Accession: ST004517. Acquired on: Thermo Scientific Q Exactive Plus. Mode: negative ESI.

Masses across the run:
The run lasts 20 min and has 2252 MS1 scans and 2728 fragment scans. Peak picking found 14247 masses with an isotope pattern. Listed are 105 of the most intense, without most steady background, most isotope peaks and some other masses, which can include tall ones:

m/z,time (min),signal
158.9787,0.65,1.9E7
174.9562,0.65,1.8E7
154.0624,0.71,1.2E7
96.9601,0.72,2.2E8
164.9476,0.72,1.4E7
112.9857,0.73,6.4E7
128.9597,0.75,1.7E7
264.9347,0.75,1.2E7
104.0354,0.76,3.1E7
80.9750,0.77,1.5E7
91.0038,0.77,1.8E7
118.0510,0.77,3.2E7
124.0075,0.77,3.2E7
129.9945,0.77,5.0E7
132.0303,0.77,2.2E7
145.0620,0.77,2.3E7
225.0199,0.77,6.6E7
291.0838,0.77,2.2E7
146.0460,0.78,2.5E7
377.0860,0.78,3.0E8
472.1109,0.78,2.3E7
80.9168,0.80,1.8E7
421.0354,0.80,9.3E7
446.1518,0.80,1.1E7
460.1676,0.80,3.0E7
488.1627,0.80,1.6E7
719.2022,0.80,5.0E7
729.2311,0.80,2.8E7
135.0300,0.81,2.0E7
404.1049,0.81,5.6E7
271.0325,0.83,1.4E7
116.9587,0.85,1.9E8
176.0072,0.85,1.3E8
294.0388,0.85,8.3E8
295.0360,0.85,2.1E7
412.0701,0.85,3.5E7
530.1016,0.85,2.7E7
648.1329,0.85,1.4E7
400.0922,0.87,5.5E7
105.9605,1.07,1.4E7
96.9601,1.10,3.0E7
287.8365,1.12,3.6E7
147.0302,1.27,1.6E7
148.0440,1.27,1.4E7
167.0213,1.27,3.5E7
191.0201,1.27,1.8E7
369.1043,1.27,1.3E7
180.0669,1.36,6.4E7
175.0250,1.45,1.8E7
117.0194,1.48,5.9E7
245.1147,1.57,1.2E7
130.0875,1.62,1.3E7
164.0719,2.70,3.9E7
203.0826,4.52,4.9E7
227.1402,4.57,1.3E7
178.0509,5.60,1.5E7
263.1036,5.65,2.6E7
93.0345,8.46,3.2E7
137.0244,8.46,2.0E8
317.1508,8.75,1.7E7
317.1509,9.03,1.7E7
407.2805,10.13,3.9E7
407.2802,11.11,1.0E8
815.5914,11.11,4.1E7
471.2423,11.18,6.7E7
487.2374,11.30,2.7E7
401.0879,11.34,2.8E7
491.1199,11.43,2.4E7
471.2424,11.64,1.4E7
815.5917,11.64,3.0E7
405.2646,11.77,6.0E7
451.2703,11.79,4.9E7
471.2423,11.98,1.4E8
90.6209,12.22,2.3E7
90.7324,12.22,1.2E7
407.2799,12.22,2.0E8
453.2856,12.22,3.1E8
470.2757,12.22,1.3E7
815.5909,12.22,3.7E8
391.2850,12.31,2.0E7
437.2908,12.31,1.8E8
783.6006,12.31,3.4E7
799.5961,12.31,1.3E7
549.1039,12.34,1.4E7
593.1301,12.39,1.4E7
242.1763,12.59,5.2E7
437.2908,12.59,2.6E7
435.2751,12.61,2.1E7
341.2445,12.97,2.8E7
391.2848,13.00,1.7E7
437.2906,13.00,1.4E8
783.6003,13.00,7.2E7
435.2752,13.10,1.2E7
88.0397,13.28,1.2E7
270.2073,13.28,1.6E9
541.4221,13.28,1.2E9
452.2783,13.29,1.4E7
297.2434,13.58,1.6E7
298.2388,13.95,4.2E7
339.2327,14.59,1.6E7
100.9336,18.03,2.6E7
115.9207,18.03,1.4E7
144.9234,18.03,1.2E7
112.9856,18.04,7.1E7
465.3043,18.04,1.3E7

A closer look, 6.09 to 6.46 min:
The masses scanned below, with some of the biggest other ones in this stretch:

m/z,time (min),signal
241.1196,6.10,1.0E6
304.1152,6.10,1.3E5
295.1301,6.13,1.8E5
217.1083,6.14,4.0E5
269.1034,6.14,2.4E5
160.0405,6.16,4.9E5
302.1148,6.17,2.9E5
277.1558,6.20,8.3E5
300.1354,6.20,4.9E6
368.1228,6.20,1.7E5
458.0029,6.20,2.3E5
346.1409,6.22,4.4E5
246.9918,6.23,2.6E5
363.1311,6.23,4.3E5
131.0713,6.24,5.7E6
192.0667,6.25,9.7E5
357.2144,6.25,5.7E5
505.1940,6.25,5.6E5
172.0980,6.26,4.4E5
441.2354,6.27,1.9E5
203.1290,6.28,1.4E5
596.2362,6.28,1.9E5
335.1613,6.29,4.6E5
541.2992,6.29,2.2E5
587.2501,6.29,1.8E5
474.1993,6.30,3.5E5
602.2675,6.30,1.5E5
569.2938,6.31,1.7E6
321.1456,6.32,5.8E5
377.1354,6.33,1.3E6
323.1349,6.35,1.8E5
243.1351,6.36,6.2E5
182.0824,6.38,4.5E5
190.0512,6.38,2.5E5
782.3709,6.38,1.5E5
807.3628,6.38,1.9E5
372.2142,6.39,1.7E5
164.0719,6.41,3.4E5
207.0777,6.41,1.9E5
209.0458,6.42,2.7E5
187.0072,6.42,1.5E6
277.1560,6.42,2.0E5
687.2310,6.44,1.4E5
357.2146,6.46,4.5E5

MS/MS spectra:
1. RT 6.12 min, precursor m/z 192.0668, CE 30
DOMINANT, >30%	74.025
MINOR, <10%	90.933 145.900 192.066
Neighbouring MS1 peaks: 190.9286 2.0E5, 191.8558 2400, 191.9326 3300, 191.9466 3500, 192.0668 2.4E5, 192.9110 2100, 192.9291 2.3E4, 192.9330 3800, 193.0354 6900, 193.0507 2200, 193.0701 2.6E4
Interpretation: Tentative composition C10H10NO3-. (p = 0.81).
Peaks:
74.025 C2H4NO2- (C8H6O lost)
192.066 C10H10NO3- precursor
Candidates for C10H11NO3 [M-H]-, with the chance of each:
Phenylacetylglycine, O=C(O)CNC(=O)Cc1ccccc1, p=14%
other, p=86%

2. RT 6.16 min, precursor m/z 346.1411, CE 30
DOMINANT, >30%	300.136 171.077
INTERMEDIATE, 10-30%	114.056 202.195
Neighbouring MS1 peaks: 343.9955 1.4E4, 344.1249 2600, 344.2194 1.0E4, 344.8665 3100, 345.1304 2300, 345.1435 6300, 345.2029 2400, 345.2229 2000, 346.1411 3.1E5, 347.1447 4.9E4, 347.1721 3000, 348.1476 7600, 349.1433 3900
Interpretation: Composition C17H20N3O5-; not identified further. (p = 0.91).
Peaks:
114.056 C5H8NO2-
171.077 C7H11N2O3- (C10H9NO2 lost)
300.136 C16H18N3O3- (CH2O2 lost)

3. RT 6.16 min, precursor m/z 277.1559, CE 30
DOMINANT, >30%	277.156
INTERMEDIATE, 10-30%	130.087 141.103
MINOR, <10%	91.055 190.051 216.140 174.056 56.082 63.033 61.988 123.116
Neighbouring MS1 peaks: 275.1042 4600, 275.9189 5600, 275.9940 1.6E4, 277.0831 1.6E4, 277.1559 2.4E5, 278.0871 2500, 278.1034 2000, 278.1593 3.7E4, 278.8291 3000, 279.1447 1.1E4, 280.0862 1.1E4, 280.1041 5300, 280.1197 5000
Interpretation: Tentatively H-Phe-Leu-OH, CC(C)CC(NC(=O)C(N)Cc1ccccc1)C(=O)O or a related isomer (C15H22N2O3, [M-H]-). (p = 0.66). Class: Carboxylic acids and derivatives.
Peaks:
91.055 C7H7- (C8H14N2O3 lost)
130.087 C6H12NO2- (C9H9NO lost)
141.103 C7H13N2O- (C8H8O2 lost)
174.056 C10H8NO2- (C5H13NO lost)
190.051 C10H8NO3- (C5H13N lost)
216.140 C14H18NO- (CH3NO2 lost)
277.156 C15H21N2O3- precursor
Candidates for C15H22N2O3 [M-H]-, with the chance of each:
H-Phe-Leu-OH, CC(C)CC(NC(=O)C(N)Cc1ccccc1)C(=O)O, p=9%
Phenylalanylisoleucine, CCC(C)C(NC(=O)C(N)Cc1ccccc1)C(=O)O, p=9%
other, p=82%

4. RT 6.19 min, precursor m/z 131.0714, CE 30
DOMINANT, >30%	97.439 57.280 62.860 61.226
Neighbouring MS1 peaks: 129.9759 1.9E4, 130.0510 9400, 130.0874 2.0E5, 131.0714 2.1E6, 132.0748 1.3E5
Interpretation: Composition C6H11O3-; not identified further. This scan alone may not settle the call. Much of the strong signal is not assigned to this ion.

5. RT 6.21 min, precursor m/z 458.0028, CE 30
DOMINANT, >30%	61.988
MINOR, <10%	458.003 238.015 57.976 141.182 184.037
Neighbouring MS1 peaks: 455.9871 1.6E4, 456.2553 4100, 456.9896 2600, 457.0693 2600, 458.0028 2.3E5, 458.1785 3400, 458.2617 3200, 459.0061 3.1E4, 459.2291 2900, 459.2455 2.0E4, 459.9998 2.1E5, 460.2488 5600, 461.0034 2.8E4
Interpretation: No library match. No formula scored well.

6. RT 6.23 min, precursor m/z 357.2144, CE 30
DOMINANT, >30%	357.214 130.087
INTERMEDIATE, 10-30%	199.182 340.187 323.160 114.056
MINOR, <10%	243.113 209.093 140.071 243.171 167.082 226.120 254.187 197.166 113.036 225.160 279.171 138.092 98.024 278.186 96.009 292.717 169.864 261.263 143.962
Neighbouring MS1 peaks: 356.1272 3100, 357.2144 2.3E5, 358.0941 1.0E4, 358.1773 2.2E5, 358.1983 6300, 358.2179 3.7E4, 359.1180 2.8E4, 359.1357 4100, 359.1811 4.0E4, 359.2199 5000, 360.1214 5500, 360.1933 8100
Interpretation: Likely formula C16H30N4O5 ([M-H]-, ion C16H29N4O5-). (p = 0.98). Class: Polypeptides.
Peaks:
113.036 C4H5N2O2-
114.056 C5H8NO2-
130.087 C6H12NO2-
140.071 C7H10NO2-
167.082 C8H11N2O2- (C8H18N2O3 lost)
197.166 C11H21N2O- (C5H8N2O4 lost)
199.182 C11H23N2O- (C5H6N2O4 lost)
209.093 C10H13N2O3- (C6H16N2O2 lost)
225.160 C12H21N2O2- (C4H8N2O3 lost)
226.120 C10H16N3O3- (C6H13NO2 lost)
243.113 C14H15N2O2-
243.171 C12H23N2O3- (C4H6N2O2 lost)
254.187 C13H24N3O2- (C3H5NO3 lost)
279.171 C15H23N2O3- (CH6N2O2 lost)
340.187 C16H26N3O5- (NH3 lost)
357.214 C16H29N4O5- precursor
Candidates for C16H30N4O5 [M-H]-, with the chance of each:
Asn-Ile-Ile, CCC(C)C(NC(=O)C(NC(=O)C(N)CC(N)=O)C(C)CC)C(=O)O, p=6%
Asn-Leu-Leu, CC(C)CC(NC(=O)C(CC(C)C)NC(=O)C(N)CC(N)=O)C(=O)O, p=6%
Asn-Ile-Leu, CCC(C)C(NC(=O)C(N)CC(N)=O)C(=O)NC(CC(C)C)C(=O)O, p=5%
other, p=83%

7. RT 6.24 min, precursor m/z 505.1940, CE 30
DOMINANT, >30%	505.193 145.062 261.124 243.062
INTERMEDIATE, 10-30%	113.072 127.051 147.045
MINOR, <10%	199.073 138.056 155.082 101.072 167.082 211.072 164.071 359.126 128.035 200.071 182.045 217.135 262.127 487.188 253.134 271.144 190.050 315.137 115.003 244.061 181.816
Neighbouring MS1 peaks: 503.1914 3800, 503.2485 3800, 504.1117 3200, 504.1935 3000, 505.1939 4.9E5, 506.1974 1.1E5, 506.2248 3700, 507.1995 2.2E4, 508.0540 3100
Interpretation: Composition C23H29N4O9-; not identified further. (p = 1.00).
Peaks:
101.072 C4H9N2O-
113.072 C5H9N2O-
127.051 C5H7N2O2-
128.035 C5H6NO3-
138.056 C7H8NO2-
145.062 C5H9N2O3-
147.045 C9H7O2-
155.082 C7H11N2O2-
164.071 C9H10NO2-
167.082 C8H11N2O2-
182.045 C8H8NO4-
199.073 C8H11N2O4-
200.071 C12H10NO2-
211.072 C9H11N2O4-
217.135 C13H17N2O-
243.062 C9H11N2O6-
253.134 C16H17N2O-
261.124 C14H17N2O3-
271.144 C16H19N2O2-
359.126 C18H19N2O6- (C5H10N2O3 lost)
505.193 C23H29N4O9- precursor

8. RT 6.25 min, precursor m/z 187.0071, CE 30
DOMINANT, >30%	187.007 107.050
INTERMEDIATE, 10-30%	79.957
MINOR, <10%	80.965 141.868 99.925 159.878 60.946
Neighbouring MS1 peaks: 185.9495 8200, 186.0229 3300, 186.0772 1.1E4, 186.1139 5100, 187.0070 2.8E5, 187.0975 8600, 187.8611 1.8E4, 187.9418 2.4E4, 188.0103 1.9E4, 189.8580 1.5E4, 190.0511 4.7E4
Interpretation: Likely p-Cresol sulfate, Cc1ccc(OS(=O)(=O)O)cc1 (C7H8O4S, [M-H]-). (p = 0.73). Class: Organic sulfuric acids and derivatives.
Peaks:
80.965 HO3S- (C7H6O lost)
107.050 C7H7O- from *Oc1ccc(C)cc1
187.007 C7H7O4S- precursor
Candidates for C7H8O4S [M-H]-, with the chance of each:
p-Cresol sulfate, Cc1ccc(OS(=O)(=O)O)cc1, p=73%
o-cresol sulfate, Cc1ccccc1OS(=O)(=O)O, p=5%
other, p=22%

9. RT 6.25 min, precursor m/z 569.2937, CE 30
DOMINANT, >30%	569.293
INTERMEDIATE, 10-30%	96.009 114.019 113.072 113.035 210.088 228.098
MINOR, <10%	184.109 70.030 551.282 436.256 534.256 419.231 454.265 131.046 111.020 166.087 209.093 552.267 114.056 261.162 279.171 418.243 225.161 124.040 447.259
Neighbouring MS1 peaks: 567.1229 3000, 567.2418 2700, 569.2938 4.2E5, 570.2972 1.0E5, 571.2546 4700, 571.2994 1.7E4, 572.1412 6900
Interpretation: Tentative composition C25H41N6O9-. (p = 0.57).
Peaks:
70.030 C3H4NO-
96.009 C4H2NO2-
111.020 C4H3N2O2-
113.035 C4H5N2O2-
113.072 C5H9N2O-
114.019 C4H4NO3-
114.056 C5H8NO2-
124.040 C6H6NO2-
131.046 C4H7N2O3-
166.087 C9H12NO2-
184.109 C8H14N3O2-
209.093 C10H13N2O3-
210.088 C9H12N3O3-
225.161 C12H21N2O2-
228.098 C9H14N3O4-
279.171 C15H23N2O3-
418.243 C18H34N4O7-•
454.265 C21H36N5O6- (C4H5NO3 lost)
534.256 C25H36N5O8- (H2O + NH3 lost)
551.282 C25H39N6O8- (H2O lost)
552.267 C25H38N5O9- (NH3 lost)
569.293 C25H41N6O9- precursor

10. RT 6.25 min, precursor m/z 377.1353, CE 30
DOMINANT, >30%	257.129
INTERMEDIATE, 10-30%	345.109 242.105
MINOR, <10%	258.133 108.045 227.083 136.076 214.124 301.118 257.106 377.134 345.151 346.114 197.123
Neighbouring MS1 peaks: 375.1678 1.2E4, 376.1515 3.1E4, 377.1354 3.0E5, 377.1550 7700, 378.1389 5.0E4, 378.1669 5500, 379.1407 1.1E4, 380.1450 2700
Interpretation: Tentative composition C18H21N2O7-. (p = 0.66).
Peaks:
108.045 C6H6NO-
227.083 C13H11N2O2- (C5H10O5 lost)
242.105 C14H14N2O2-•
257.129 C15H17N2O2- (C3H4O5 lost)
345.109 C17H17N2O6- (CH4O lost)
377.134 C18H21N2O7- precursor

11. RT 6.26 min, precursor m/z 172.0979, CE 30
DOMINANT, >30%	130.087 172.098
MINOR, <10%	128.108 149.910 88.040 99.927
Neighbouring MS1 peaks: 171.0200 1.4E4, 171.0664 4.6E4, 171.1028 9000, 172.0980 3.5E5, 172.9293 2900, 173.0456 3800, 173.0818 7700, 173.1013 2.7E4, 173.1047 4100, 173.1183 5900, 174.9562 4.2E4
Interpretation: Likely formula C8H15NO3 ([M-H]-, ion C8H14NO3-). (p = 0.96). Class: Carboxylic acids and derivatives.
Peaks:
128.108 C7H14NO- (CO2 lost)
130.087 C6H12NO2- (C2H2O lost)
172.098 C8H14NO3- precursor
Candidates for C8H15NO3 [M-H]-, with the chance of each:
N-acetyl-l-leucine, CC(=O)NC(CC(C)C)C(=O)O, p=42%
N-Acetyl-allo-isoleucine, CCC(C)C(NC(C)=O)C(=O)O, p=8%
other, p=50%

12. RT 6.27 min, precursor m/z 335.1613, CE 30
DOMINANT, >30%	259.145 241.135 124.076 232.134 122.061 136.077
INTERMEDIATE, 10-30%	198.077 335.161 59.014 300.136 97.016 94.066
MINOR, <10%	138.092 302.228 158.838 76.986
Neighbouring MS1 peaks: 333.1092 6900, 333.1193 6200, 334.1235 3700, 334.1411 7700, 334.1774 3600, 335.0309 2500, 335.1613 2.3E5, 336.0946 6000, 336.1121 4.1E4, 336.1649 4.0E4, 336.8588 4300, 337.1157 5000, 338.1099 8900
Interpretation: Level 4: C17H24N2O5 | [M-H]-.
Peaks:
59.014 C2H3O2-
94.066 C6H8N-
97.016 C4H3NO2-•
122.061 C7H8NO-
124.076 C7H10NO-
136.077 C8H10NO- (C9H13NO4 lost)
138.092 C8H12NO- (C9H11NO4 lost)
198.077 C9H12NO4- (C8H11NO lost)
232.134 C14H18NO2- (C3H5NO3 lost)
241.135 C15H17N2O- (C2H6O4 lost)
259.145 C15H19N2O2- (C2H4O3 lost)
335.161 C17H23N2O5- precursor

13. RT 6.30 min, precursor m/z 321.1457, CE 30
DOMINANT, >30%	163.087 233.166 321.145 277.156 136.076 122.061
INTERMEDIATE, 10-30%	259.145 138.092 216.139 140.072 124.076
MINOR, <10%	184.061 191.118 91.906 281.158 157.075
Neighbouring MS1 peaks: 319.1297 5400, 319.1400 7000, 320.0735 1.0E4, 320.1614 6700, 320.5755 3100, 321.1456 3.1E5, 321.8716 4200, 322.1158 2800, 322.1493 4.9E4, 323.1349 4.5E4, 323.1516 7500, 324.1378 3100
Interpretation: Likely formula C16H22N2O5 ([M-H]-, ion C16H21N2O5-). (p = 0.96).
Peaks:
122.061 C7H8NO- (C9H13NO4 lost)
124.076 C7H10NO- (C9H11NO4 lost)
136.076 C8H10NO- (C8H11NO4 lost)
138.092 C8H12NO- (C8H9NO4 lost)
140.072 C7H10NO2- (C9H11NO3 lost)
163.087 C9H11N2O- (C7H10O4 lost)
184.061 C8H10NO4- (C8H11NO lost)
191.118 C11H15N2O- (C5H6O4 lost)
216.139 C14H18NO- (C2H3NO4 lost)
233.166 C14H21N2O- (C2O4 lost)
259.145 C15H19N2O2- (CH2O3 lost)
277.156 C15H21N2O3- (CO2 lost)
321.145 C16H21N2O5- precursor

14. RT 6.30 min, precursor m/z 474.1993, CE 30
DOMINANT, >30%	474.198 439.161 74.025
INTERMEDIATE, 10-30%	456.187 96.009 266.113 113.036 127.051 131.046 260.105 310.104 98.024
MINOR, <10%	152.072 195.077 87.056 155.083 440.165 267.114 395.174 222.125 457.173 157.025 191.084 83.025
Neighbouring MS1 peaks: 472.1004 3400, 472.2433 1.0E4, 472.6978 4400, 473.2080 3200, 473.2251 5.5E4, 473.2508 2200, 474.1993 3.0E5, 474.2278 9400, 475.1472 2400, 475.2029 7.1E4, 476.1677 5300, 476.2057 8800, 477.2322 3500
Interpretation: Tentative composition C22H28N5O7-. (p = 0.80).
Peaks:
74.025 C2H4NO2-
83.025 C3H3N2O-
87.056 C3H7N2O-
96.009 C4H2NO2-
98.024 C4H4NO2-
113.036 C4H5N2O2-
127.051 C5H7N2O2-
131.046 C4H7N2O3-
152.072 C8H10NO2-
155.083 C7H11N2O2-
157.025 C5H5N2O4-
195.077 C9H11N2O3-
222.125 C11H16N3O2-
260.105 C13H14N3O3-
310.104 C13H16N3O6- (C9H12N2O lost)
395.174 C21H23N4O4- (CH5NO3 lost)
439.161 C22H23N4O6- (H2O + NH3 lost)
457.173 C22H25N4O7- (NH3 lost)
474.198 C22H28N5O7- precursor
Candidates for C22H29N5O7 [M-H]-, with the chance of each:
CC(C)C(NC(=O)CNC(=O)C(Cc1c[nH]c2ccccc12)NC(=O)C(N)CC(=O)O)C(=O)O (in silico), p=6%
CC(C)C(NC(=O)C(Cc1c[nH]c2ccccc12)NC(=O)C(N)CC(=O)O)C(=O)NCC(=O)O (in silico), p=5%
other, p=89%

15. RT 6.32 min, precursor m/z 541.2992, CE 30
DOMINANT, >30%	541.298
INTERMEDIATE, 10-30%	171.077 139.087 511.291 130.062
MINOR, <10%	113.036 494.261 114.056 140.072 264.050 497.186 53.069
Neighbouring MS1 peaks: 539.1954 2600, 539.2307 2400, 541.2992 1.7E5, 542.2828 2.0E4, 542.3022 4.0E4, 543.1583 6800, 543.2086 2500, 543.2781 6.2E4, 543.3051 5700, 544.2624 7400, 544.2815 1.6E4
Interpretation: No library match. No formula scored well.

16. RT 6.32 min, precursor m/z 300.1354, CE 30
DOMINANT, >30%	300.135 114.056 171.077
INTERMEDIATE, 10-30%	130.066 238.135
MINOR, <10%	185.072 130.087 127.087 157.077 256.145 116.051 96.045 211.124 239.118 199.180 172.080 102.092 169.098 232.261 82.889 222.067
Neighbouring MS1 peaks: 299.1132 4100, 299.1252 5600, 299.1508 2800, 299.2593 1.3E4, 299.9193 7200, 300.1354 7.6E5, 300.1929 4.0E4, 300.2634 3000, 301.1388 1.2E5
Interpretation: Elutes with scan 2, and the two masses fit one molecule, C16H19N3O3, as [M+HCOO]- there and [M-H]- here. Likely trp-pro, NC(Cc1c[nH]c2ccccc12)C(=O)N1CCCC1C(=O)O or a close isomer (C16H19N3O3, [M-H]-). (p = 0.87). Class: Carboxylic acids and derivatives.
Peaks:
114.056 C5H8NO2- (C11H10N2O lost)
116.051 C8H6N- (C8H12N2O3 lost)
127.087 C6H11N2O- (C10H7NO2 lost)
130.066 C9H8N- (C7H10N2O3 lost)
130.087 C6H12NO2- (C10H6N2O lost)
157.077 C10H9N2- (C6H9NO3 lost)
171.077 C7H11N2O3- (C9H7N lost)
185.072 C11H9N2O- (C5H9NO2 lost)
238.135 C15H16N3- (CH2O3 lost)
256.145 C15H18N3O- (CO2 lost)
300.135 C16H18N3O3- precursor

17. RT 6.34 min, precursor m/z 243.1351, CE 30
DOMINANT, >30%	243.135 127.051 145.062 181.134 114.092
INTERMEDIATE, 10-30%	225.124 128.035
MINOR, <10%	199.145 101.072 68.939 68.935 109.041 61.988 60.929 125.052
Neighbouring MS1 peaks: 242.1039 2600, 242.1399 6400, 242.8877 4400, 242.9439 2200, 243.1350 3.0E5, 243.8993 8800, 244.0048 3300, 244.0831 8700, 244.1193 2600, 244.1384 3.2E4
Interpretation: Tentatively isocaproylglutamine, CC(C)CCC(=O)NC(CCC(N)=O)C(=O)O or a related isomer (C11H20N2O4, [M-H]-). (p = 0.52). Class: Carboxylic acids and derivatives.
Peaks:
101.072 C4H9N2O- (C7H10O3 lost)
109.041 C5H5N2O- (C6H14O3 lost)
114.092 C6H12NO- (C5H7NO3 lost)
127.051 C5H7N2O2- (C6H12O2 lost)
128.035 C5H6NO3- (C6H13NO lost)
145.062 C5H9N2O3- (C6H10O lost)
181.134 C10H17N2O- (CH2O3 lost)
199.145 C10H19N2O2- (CO2 lost)
225.124 C11H17N2O3- (H2O lost)
243.135 C11H19N2O4- precursor

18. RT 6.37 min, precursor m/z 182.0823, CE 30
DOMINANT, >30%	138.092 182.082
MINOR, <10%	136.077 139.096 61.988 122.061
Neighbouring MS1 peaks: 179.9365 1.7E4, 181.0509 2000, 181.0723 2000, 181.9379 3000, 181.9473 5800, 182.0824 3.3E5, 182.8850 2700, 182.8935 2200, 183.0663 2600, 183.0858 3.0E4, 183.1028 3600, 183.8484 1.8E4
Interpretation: Composition C9H12NO3-; not identified further. (p = 1.00).
Peaks:
136.077 C8H10NO- (CH2O2 lost)
138.092 C8H12NO- (CO2 lost)
182.082 C9H12NO3- precursor

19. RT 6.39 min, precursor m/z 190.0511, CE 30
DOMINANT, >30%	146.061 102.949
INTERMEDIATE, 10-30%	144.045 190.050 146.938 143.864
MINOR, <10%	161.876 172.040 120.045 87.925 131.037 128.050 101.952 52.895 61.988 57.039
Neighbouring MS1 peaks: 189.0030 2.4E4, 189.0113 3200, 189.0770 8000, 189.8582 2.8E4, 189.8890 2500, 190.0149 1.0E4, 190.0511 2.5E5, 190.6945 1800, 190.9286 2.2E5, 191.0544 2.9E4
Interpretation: Composition C10H8NO3-; not identified further. (p = 1.00). Class: Indoles and derivatives.
Peaks:
120.045 C7H6NO- (C3H2O2 lost)
144.045 C9H6NO- (CH2O2 lost)
146.061 C9H8NO- (CO2 lost)
172.040 C10H6NO2- (H2O lost)
190.050 C10H8NO3- precursor

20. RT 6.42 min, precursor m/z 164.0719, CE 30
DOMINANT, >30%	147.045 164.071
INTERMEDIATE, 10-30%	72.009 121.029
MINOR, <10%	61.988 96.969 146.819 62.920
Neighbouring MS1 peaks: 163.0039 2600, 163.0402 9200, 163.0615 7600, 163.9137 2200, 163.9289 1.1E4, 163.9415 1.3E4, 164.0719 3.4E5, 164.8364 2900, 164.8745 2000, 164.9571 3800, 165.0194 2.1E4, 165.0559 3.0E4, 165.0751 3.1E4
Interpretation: Likely Phenylalanine, NC(Cc1ccccc1)C(=O)O or a close isomer (C9H11NO2, [M-H]-). (p = 0.85).
Peaks:
72.009 C2H2NO2- (C7H8 lost)
121.029 C7H5O2- (C2H5N lost)
147.045 C9H7O2- (NH3 lost)
164.071 C9H10NO2- precursor
Candidates for C9H11NO2 [M-H]-, with the chance of each:
Phenylalanine, NC(Cc1ccccc1)C(=O)O, p=45%
other, p=55%

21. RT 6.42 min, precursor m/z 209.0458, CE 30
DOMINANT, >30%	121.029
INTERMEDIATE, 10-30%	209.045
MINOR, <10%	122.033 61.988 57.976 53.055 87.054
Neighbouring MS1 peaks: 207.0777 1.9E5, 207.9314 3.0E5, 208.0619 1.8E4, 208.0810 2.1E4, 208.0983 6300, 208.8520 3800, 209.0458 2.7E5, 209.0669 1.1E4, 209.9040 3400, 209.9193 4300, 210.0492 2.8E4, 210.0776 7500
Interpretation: Likely formula C10H10O5 ([M-H]-, ion C10H9O5-). (p = 0.97). Class: Benzene and substituted derivatives.
Peaks:
121.029 C7H5O2- (C3H4O3 lost)
209.045 C10H9O5- precursor
Candidates for C10H10O5 [M-H]-, with the chance of each:
4-[(2-hydroxyethoxy)carbonyl]benzoic acid, O=C(O)c1ccc(C(=O)OCCO)cc1, p=48%
other, p=52%

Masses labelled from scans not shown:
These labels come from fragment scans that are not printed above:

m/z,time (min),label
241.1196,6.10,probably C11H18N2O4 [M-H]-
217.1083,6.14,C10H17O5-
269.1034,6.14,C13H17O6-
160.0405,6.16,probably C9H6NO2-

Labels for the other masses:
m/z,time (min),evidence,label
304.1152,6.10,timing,probably [M+NO3]- of the molecule that gives 241.1196 (C11H18N2O4)
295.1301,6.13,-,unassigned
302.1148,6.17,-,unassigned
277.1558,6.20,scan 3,"tentatively H-Phe-Leu-OH or an isomer, C15H22N2O3 [M-H]-"
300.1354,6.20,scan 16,"likely trp-pro or an isomer, C16H19N3O3 [M-H]-"
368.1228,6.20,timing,probably [M-H+HCOONa]- of the molecule that gives 300.1354 (likely trp-pro or an isomer)
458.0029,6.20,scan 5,unassigned
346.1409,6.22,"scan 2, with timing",probably [M+HCOO]- of the molecule that gives 300.1354 (likely trp-pro or an isomer)
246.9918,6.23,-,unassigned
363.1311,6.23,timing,probably [M+NO3]- of the molecule that gives 300.1354 (likely trp-pro or an isomer)
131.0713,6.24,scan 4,probably C6H11O3- (the spectrum may be mixed)
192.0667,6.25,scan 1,tentatively C10H10NO3-
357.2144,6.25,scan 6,probably C16H30N4O5 [M-H]-
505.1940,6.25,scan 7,C23H29N4O9-
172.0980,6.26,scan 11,probably C8H15NO3 [M-H]-
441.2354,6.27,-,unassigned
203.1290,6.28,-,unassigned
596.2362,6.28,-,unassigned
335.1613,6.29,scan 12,probably C17H24N2O5 [M-H]-
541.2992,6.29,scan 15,unassigned
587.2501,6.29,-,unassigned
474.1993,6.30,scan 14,tentatively C22H28N5O7-
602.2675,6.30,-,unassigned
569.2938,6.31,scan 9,tentatively C25H41N6O9-
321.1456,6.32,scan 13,probably C16H22N2O5 [M-H]-
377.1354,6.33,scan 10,tentatively C18H21N2O7-
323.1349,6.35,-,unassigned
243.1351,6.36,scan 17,"tentatively isocaproylglutamine or an isomer, C11H20N2O4 [M-H]-"
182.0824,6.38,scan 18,C9H12NO3-
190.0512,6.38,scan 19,C10H8NO3-
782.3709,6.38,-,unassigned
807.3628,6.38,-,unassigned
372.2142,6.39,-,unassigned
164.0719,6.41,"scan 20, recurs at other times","likely Phenylalanine or an isomer, C9H11NO2 [M-H]- (perhaps background, or a peak's tail)"
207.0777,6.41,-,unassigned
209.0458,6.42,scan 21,probably C10H10O5 [M-H]-
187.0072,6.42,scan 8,"likely p-Cresol sulfate, C7H8O4S [M-H]-"
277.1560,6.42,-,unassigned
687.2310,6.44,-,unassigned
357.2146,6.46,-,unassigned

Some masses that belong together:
- At 6.10 min, 2 masses probably come from one molecule, C11H18N2O4: 241.1196 [M-H]- and 304.1152 [M+NO3]-.
- At 6.20 min, 4 masses probably come from one molecule, likely trp-pro or an isomer (C16H19N3O3): 300.1354 [M-H]-, 346.1409 [M+HCOO]-, 363.1311 [M+NO3]- and 368.1228 [M-H+HCOONa]-.